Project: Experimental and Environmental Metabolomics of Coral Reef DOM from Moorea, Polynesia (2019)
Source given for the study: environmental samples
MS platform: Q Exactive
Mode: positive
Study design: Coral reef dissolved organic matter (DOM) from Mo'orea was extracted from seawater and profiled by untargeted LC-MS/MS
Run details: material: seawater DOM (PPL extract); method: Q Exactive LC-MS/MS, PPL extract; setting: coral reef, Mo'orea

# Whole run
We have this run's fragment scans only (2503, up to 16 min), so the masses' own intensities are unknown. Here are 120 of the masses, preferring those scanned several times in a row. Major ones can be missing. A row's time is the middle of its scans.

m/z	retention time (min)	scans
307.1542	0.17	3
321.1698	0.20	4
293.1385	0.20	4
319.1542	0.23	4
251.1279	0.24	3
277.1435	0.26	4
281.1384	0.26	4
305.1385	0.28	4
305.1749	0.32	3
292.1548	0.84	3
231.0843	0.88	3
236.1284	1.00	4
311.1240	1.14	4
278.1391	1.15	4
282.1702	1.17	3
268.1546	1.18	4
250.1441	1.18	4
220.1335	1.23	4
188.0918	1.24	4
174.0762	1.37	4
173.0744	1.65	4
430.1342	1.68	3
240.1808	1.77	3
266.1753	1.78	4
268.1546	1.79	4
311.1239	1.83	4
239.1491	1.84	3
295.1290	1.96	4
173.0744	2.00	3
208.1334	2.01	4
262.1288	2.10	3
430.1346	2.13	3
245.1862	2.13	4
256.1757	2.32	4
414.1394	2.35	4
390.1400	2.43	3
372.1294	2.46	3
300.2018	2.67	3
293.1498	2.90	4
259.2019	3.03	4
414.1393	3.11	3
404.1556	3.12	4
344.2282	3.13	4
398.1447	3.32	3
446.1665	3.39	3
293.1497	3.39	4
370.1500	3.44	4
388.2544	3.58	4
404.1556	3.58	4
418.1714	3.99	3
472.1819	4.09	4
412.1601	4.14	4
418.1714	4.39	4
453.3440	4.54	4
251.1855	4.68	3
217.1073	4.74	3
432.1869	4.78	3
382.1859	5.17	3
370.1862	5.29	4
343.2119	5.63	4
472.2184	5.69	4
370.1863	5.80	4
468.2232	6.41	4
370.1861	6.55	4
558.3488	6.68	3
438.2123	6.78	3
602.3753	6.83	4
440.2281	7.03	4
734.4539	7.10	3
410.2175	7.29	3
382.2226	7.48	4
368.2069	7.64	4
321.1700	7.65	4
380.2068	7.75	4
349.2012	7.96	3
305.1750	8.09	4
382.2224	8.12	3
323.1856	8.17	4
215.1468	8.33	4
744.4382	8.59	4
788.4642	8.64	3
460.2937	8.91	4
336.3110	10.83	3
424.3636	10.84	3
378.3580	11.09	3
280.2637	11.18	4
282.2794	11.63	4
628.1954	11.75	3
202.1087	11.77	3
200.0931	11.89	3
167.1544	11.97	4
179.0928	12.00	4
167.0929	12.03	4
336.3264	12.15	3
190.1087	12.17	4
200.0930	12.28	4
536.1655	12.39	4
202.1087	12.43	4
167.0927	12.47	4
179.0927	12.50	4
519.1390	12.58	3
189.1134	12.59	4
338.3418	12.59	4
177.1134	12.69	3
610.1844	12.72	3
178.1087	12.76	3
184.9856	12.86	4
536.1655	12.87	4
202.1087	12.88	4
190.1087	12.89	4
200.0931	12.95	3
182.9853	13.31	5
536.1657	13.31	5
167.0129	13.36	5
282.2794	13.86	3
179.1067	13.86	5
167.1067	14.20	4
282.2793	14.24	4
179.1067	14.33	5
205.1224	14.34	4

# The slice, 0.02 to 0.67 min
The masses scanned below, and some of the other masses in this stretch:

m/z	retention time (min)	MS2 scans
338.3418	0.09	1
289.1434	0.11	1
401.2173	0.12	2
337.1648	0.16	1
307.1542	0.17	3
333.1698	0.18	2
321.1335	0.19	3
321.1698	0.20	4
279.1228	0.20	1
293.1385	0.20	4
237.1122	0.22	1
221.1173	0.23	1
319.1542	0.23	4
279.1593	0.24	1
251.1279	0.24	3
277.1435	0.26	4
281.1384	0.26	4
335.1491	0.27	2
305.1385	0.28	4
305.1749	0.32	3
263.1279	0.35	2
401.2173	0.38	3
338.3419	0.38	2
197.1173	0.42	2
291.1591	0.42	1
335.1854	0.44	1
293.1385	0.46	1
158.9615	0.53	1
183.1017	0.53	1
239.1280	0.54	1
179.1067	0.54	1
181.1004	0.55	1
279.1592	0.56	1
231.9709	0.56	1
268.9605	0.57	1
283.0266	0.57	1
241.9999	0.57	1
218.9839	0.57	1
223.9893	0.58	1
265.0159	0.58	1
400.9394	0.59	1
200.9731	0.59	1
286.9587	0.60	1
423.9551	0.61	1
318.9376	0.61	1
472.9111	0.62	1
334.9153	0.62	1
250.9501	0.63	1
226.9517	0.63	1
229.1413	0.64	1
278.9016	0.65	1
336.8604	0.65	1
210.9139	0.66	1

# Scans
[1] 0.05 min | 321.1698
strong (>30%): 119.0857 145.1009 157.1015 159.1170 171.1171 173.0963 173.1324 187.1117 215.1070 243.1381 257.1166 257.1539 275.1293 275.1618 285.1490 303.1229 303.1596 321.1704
C18H25O5+; most likely C18H24O5 as [M+H]+. No structure assigned.
Annotated peaks: m/z 119.0857 C9H11+ | m/z 145.1009 C11H13+ | m/z 157.1015 C12H13+ | m/z 159.1170 C12H15+ | m/z 171.1171 C13H15+ | m/z 173.0963 C12H13O+ | m/z 173.1324 C13H17+ | m/z 187.1117 C13H15O+ | m/z 215.1070 C14H15O2+ | m/z 243.1381 C16H19O2+ (C2H6O3 lost) | m/z 257.1166 C16H17O3+ | m/z 257.1539 C17H21O2+ (CH2O2 + H2O lost) | m/z 285.1490 C18H21O3+ (2 H2O lost) | m/z 303.1596 C18H23O4+ (H2O lost) | m/z 321.1704 C18H25O5+ (precursor)

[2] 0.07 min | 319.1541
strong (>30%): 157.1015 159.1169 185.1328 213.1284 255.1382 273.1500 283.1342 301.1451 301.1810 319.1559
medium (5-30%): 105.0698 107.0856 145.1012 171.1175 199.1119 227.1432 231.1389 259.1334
Ion formula C18H23O5+; adduct and structure open.
Annotated peaks: m/z 105.0698 C8H9+ | m/z 107.0856 C8H11+ | m/z 145.1012 C11H13+ | m/z 157.1015 C12H13+ | m/z 159.1169 C12H15+ | m/z 171.1175 C13H15+ | m/z 185.1328 C14H17+ | m/z 199.1119 C14H15O+ | m/z 213.1284 C15H17O+ | m/z 227.1432 C16H19O+ (C2H4O4 lost) | m/z 231.1389 C15H19O2+ (C3H4O3 lost) | m/z 255.1382 C17H19O2+ (CH2O2 + H2O lost) | m/z 259.1334 C16H19O3+ (C2H4O2 lost) | m/z 273.1500 C17H21O3+ (CH2O2 lost) | m/z 283.1342 C18H19O3+ (2 H2O lost) | m/z 319.1559 C18H23O5+ (precursor)

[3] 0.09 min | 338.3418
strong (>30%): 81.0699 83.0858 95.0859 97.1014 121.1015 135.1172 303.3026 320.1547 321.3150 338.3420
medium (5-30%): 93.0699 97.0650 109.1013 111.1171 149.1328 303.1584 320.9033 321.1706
Likely the lipid FA 22:1 amide (C22H43NO, [M+H]+).
Annotated peaks: m/z 81.0699 C6H9+ | m/z 83.0858 C6H11+ | m/z 93.0699 C7H9+ | m/z 95.0859 C7H11+ | m/z 97.0650 C6H9O+ | m/z 97.1014 C7H13+ | m/z 109.1013 C8H13+ | m/z 111.1171 C8H15+ | m/z 121.1015 C9H13+ | m/z 135.1172 C10H15+ | m/z 149.1328 C11H17+ | m/z 321.3150 C22H41O+ (NH3 lost) | m/z 338.3420 C22H44NO+ (precursor)

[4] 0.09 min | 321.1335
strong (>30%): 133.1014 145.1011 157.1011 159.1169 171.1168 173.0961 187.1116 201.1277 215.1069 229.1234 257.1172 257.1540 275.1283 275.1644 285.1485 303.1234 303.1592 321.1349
C17H21O6+; most likely C17H20O6 as [M+H]+. No structure assigned.
Annotated peaks: m/z 133.1014 C10H13+ | m/z 145.1011 C11H13+ | m/z 157.1011 C12H13+ | m/z 159.1169 C12H15+ | m/z 171.1168 C13H15+ | m/z 173.0961 C12H13O+ | m/z 187.1116 C13H15O+ | m/z 201.1277 C14H17O+ | m/z 215.1069 C14H15O2+ | m/z 229.1234 C15H17O2+ (C2H4O4 lost) | m/z 257.1172 C16H17O3+ (CH2O2 + H2O lost) | m/z 275.1283 C16H19O4+ (CH2O2 lost) | m/z 303.1234 C17H19O5+ (H2O lost) | m/z 321.1349 C17H21O6+ (precursor)

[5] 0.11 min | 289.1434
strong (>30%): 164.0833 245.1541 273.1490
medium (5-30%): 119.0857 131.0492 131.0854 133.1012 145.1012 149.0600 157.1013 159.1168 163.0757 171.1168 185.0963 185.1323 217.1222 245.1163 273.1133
Ion formula C17H21O4+; adduct and structure open.
Annotated peaks: m/z 119.0857 C9H11+ | m/z 131.0492 C9H7O+ | m/z 131.0854 C10H11+ | m/z 133.1012 C10H13+ | m/z 145.1012 C11H13+ | m/z 149.0600 C9H9O2+ | m/z 157.1013 C12H13+ | m/z 159.1168 C12H15+ | m/z 163.0757 C10H11O2+ | m/z 164.0833 C10H12O2+• | m/z 171.1168 C13H15+ | m/z 185.0963 C13H13O+ | m/z 185.1323 C14H17+ | m/z 217.1222 C14H17O2+ (C3H4O2 lost) | m/z 245.1541 C16H21O2+ (CO2 lost) | m/z 273.1133 C16H17O4+ (CH4 lost)

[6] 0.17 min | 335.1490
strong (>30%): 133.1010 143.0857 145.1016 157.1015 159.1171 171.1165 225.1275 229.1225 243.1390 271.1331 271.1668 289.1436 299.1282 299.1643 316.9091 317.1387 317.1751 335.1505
C18H23O6+; most likely C18H22O6 as [M+H]+. No structure assigned.
Annotated peaks: m/z 133.1010 C10H13+ | m/z 143.0857 C11H11+ | m/z 145.1016 C11H13+ | m/z 157.1015 C12H13+ | m/z 159.1171 C12H15+ | m/z 171.1165 C13H15+ | m/z 225.1275 C16H17O+ | m/z 229.1225 C15H17O2+ | m/z 243.1390 C16H19O2+ (C2H4O4 lost) | m/z 271.1331 C17H19O3+ (CH2O2 + H2O lost) | m/z 289.1436 C17H21O4+ (CH2O2 lost) | m/z 299.1282 C18H19O4+ (2 H2O lost) | m/z 317.1387 C18H21O5+ (H2O lost) | m/z 335.1505 C18H23O6+ (precursor)

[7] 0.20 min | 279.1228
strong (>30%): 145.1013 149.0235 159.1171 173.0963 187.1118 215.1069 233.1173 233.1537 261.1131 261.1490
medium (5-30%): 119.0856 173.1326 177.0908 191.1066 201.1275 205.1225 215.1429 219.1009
Precursor loses H2O to 261.1131, CH2O2 to 233.1173, C2H4O2 to 219.1009, CH2O2 + H2O to 215.1069. By mass alone: 173.1326 C13H17+, 159.1171 C12H15+, 145.1013 C11H13+, 119.0856 C9H11+.

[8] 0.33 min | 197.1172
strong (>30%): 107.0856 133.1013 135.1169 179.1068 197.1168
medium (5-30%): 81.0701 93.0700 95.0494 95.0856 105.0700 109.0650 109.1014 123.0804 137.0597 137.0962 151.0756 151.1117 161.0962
[M+H]+ of C11H16O3; probably Loliolide, CC1(C)CC(O)CC2(C)OC(=O)C=C12 or a near isomer.
Chance of each structure for C11H16O3 [M+H]+: Loliolide, CC1(C)CC(O)CC2(C)OC(=O)C=C12 41% | none of these 59%
Annotated peaks: m/z 81.0701 C6H9+ | m/z 93.0700 C7H9+ | m/z 95.0494 C6H7O+ | m/z 95.0856 C7H11+ | m/z 105.0700 C8H9+ (C3H8O3 lost) | m/z 107.0856 C8H11+ (C3H6O3 lost) | m/z 109.0650 C7H9O+ (C4H8O2 lost) | m/z 109.1014 C8H13+ (C3H4O3 lost) | m/z 123.0804 C8H11O+ (C3H6O2 lost) | m/z 133.1013 C10H13+ (CH2O2 + H2O lost) | m/z 135.1169 C10H15+ (CH2O3 lost) | m/z 137.0597 C8H9O2+ (C3H8O lost) | m/z 137.0962 C9H13O+ (C2H4O2 lost) | m/z 151.0756 C9H11O2+ (C2H6O lost) | m/z 151.1117 C10H15O+ (CH2O2 lost) | m/z 161.0962 C11H13O+ (2 H2O lost) | m/z 179.1068 C11H15O2+ (H2O lost) | m/z 197.1168 C11H17O3+ (precursor)

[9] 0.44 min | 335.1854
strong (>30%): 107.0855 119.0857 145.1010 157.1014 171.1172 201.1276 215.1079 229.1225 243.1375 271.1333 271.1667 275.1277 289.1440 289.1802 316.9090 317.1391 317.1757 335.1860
Ion formula C19H27O5+; adduct and structure open.
Annotated peaks: m/z 107.0855 C8H11+ | m/z 119.0857 C9H11+ | m/z 145.1010 C11H13+ | m/z 157.1014 C12H13+ | m/z 171.1172 C13H15+ | m/z 201.1276 C14H17O+ | m/z 215.1079 C14H15O2+ | m/z 229.1225 C15H17O2+ | m/z 243.1375 C16H19O2+ (C3H8O3 lost) | m/z 271.1333 C17H19O3+ | m/z 275.1277 C16H19O4+ (C3H8O lost) | m/z 289.1440 C17H21O4+ (C2H6O lost) | m/z 289.1802 C18H25O3+ (CH2O2 lost) | m/z 317.1757 C19H25O4+ (H2O lost) | m/z 335.1860 C19H27O5+ (precursor)

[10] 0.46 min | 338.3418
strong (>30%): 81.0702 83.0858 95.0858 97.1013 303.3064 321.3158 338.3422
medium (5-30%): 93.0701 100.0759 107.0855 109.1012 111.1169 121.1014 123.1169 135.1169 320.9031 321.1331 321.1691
C22H44NO+; most likely C22H43NO as [M+H]+. No structure assigned.
Annotated peaks: m/z 81.0702 C6H9+ | m/z 83.0858 C6H11+ | m/z 93.0701 C7H9+ | m/z 95.0858 C7H11+ | m/z 97.1013 C7H13+ | m/z 100.0759 C5H10NO+ | m/z 107.0855 C8H11+ | m/z 109.1012 C8H13+ | m/z 111.1169 C8H15+ | m/z 121.1014 C9H13+ | m/z 123.1169 C9H15+ | m/z 135.1169 C10H15+ | m/z 321.3158 C22H41O+ (NH3 lost) | m/z 338.3422 C22H44NO+ (precursor)

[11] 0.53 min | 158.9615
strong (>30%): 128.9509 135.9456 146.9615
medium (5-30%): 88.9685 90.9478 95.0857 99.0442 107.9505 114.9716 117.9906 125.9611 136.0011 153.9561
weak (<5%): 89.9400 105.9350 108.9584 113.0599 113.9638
Likely salt cluster ion.

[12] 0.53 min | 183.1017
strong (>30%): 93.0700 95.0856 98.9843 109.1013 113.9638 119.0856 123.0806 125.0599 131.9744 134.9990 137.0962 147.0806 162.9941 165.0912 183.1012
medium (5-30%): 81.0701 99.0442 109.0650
Ion formula C10H15O3+; adduct and structure open. May be an in-source fragment.
Annotated peaks: m/z 81.0701 C6H9+ | m/z 93.0700 C7H9+ (C3H6O3 lost) | m/z 95.0856 C7H11+ (C3H4O3 lost) | m/z 99.0442 C5H7O2+ (C5H8O lost) | m/z 109.0650 C7H9O+ (C3H6O2 lost) | m/z 109.1013 C8H13+ (C2H2O3 lost) | m/z 119.0856 C9H11+ (CH2O2 + H2O lost) | m/z 123.0806 C8H11O+ (C2H4O2 lost) | m/z 125.0599 C7H9O2+ (C3H6O lost) | m/z 137.0962 C9H13O+ (CH2O2 lost) | m/z 147.0806 C10H11O+ (2 H2O lost) | m/z 165.0912 C10H13O2+ (H2O lost) | m/z 183.1012 C10H15O3+ (precursor)

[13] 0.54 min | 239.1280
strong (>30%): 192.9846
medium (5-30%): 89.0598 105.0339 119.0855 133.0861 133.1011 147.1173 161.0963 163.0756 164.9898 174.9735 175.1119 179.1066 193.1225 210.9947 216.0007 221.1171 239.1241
C13H19O4+; most likely C13H18O4 as [M+H]+. No structure assigned. Much of the strong signal is not assigned to this ion.

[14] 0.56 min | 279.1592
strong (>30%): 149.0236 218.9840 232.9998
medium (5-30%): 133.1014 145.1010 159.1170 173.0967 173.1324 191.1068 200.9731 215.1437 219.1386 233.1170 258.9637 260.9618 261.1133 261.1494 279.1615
C16H23O4+; most likely C16H22O4 as [M+H]+. No structure assigned.
Annotated peaks: m/z 133.1014 C10H13+ | m/z 145.1010 C11H13+ | m/z 149.0236 C8H5O3+ | m/z 159.1170 C12H15+ | m/z 173.0967 C12H13O+ | m/z 173.1324 C13H17+ | m/z 191.1068 C12H15O2+ (C4H8O2 lost) | m/z 215.1437 C15H19O+ (CH2O2 + H2O lost) | m/z 219.1386 C14H19O2+ (C2H4O2 lost) | m/z 233.1170 C14H17O3+ (C2H6O lost) | m/z 261.1494 C16H21O3+ (H2O lost) | m/z 279.1615 C16H23O4+ (precursor)

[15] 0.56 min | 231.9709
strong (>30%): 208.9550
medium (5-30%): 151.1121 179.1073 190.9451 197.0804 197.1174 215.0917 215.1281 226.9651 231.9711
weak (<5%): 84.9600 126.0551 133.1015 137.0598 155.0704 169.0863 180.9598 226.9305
Likely inorganic or metal-containing ion. This scan alone may not settle the call.

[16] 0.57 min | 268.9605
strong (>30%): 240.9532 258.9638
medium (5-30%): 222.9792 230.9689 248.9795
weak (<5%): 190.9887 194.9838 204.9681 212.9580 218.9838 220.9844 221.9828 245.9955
Likely inorganic or metal-containing ion.

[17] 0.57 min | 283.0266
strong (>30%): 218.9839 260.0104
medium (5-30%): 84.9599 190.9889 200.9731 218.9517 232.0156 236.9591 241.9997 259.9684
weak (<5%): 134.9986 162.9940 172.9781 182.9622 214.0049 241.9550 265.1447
Likely inorganic or metal-containing ion. This scan alone may not settle the call.

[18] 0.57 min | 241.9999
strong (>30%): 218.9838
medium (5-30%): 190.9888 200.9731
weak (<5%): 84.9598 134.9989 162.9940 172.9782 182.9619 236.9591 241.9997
Likely inorganic or metal-containing ion.

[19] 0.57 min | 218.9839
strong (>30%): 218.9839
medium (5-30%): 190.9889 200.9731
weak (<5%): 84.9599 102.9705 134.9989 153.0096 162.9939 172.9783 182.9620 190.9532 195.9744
Likely inorganic or metal-containing ion. This scan alone may not settle the call.

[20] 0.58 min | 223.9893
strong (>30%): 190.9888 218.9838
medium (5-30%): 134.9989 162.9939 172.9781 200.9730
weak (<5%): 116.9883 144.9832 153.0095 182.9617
Likely metal adduct ion.

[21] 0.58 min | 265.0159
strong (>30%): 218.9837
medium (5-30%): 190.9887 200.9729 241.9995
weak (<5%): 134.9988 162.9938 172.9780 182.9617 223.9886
Likely metal adduct ion.

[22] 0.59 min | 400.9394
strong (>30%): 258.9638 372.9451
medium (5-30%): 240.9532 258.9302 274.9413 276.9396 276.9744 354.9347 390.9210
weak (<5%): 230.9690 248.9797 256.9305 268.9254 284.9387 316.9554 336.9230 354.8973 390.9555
Likely inorganic or metal-containing ion.

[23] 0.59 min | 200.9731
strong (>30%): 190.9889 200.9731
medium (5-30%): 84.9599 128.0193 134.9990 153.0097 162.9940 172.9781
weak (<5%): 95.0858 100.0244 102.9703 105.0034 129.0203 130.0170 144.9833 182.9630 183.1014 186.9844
Probably not a sample metabolite as such: calcium adduct ion, CaC8H3NO3+. This scan alone may not settle the call.

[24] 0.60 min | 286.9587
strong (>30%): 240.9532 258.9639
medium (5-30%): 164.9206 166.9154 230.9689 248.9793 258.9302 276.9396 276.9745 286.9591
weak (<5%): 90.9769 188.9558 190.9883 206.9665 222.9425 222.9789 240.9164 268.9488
Likely inorganic or metal-containing ion.

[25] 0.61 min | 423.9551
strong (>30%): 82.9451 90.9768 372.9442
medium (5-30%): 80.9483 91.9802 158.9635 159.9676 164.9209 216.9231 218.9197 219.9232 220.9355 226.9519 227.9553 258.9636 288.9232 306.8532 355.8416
Likely inorganic or metal-containing ion.

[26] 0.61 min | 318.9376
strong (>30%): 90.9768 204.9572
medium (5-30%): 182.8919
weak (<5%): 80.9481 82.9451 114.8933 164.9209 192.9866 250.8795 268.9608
Likely inorganic or metal-containing ion.

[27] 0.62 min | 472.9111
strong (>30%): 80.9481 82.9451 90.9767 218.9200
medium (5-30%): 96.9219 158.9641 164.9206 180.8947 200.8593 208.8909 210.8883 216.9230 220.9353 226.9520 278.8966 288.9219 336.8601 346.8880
Likely inorganic or metal-containing ion.

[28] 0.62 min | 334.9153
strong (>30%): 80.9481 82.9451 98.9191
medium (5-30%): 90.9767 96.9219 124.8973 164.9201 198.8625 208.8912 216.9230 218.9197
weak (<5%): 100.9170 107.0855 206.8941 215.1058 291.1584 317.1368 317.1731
Likely inorganic or metal-containing ion.

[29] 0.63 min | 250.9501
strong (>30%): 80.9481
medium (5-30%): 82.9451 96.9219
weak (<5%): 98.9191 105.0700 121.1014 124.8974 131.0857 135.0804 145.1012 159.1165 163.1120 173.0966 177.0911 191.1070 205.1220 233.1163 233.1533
Likely inorganic or metal-containing ion.

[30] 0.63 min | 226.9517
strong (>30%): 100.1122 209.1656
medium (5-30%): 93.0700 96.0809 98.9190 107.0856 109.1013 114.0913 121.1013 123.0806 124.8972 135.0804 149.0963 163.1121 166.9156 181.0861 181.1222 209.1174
Likely salt cluster ion. This scan alone may not settle the call.

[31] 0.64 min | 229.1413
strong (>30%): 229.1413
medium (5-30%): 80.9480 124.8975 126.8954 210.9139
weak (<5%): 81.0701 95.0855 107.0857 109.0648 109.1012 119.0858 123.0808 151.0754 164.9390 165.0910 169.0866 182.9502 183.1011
Ion formula C10H22NaO4+; adduct and structure open. This ion alone may not settle the call.

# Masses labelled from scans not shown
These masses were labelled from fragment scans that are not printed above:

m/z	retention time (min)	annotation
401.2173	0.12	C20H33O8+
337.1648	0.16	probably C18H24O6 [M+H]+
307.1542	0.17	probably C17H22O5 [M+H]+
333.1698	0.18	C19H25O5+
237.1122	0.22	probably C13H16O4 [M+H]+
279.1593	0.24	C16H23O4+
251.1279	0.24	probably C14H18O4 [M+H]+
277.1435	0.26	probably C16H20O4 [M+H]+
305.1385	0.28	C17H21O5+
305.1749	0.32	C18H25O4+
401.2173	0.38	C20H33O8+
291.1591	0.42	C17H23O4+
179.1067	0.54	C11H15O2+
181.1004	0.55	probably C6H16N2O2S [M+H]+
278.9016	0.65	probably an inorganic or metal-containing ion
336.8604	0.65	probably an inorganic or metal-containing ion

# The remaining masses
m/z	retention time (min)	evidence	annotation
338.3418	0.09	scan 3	likely FA 22:1 amide, C22H43NO [M+H]+, usually a lab contaminant
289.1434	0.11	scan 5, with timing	probably [M+H-H2O]+ of the molecule that gives 307.1542 (C17H22O5)
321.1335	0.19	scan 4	probably C17H20O6 [M+H]+
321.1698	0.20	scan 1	probably C18H24O5 [M+H]+
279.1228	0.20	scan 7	unknown
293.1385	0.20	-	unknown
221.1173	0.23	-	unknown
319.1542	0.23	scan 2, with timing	probably [M+H-H2O]+ of the molecule that gives 337.1648 (C18H24O6)
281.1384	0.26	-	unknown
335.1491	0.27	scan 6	probably C18H22O6 [M+H]+
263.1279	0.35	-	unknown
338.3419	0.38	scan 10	probably C22H43NO [M+H]+
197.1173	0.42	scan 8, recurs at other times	likely Loliolide or an isomer, C11H16O3 [M+H]+ (perhaps background, or a peak's tail)
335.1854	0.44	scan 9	C19H27O5+
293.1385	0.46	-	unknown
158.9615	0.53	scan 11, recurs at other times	probably a salt cluster ion (perhaps background, or a peak's tail)
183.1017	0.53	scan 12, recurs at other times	C10H15O3+ (perhaps background, or a peak's tail)
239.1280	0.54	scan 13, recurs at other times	probably C13H18O4 [M+H]+ (the spectrum may be mixed) (perhaps background, or a peak's tail)
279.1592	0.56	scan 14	probably C16H22O4 [M+H]+
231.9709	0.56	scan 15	probably an inorganic or metal-containing ion
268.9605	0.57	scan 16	probably an inorganic or metal-containing ion
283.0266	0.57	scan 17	probably an inorganic or metal-containing ion
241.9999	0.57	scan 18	probably an inorganic or metal-containing ion
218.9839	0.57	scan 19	probably an inorganic or metal-containing ion
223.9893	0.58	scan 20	probably a metal adduct ion
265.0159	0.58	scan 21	probably a metal adduct ion
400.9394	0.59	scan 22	probably an inorganic or metal-containing ion
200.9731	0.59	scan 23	probably a calcium adduct ion
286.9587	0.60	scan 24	probably an inorganic or metal-containing ion
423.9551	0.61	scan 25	probably an inorganic or metal-containing ion
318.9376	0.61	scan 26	probably an inorganic or metal-containing ion
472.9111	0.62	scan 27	probably an inorganic or metal-containing ion
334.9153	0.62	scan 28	probably an inorganic or metal-containing ion
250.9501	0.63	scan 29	probably an inorganic or metal-containing ion
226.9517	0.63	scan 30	probably a salt cluster ion
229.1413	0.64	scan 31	probably C10H22NaO4+
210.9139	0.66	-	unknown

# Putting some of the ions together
- At 0.16 min, 2 masses probably come from one molecule, C18H24O6: 337.1648 [M+H]+ and 319.1542 [M+H-H2O]+.
- At 0.17 min, 2 masses probably come from one molecule, C17H22O5: 307.1542 [M+H]+ and 289.1434 [M+H-H2O]+.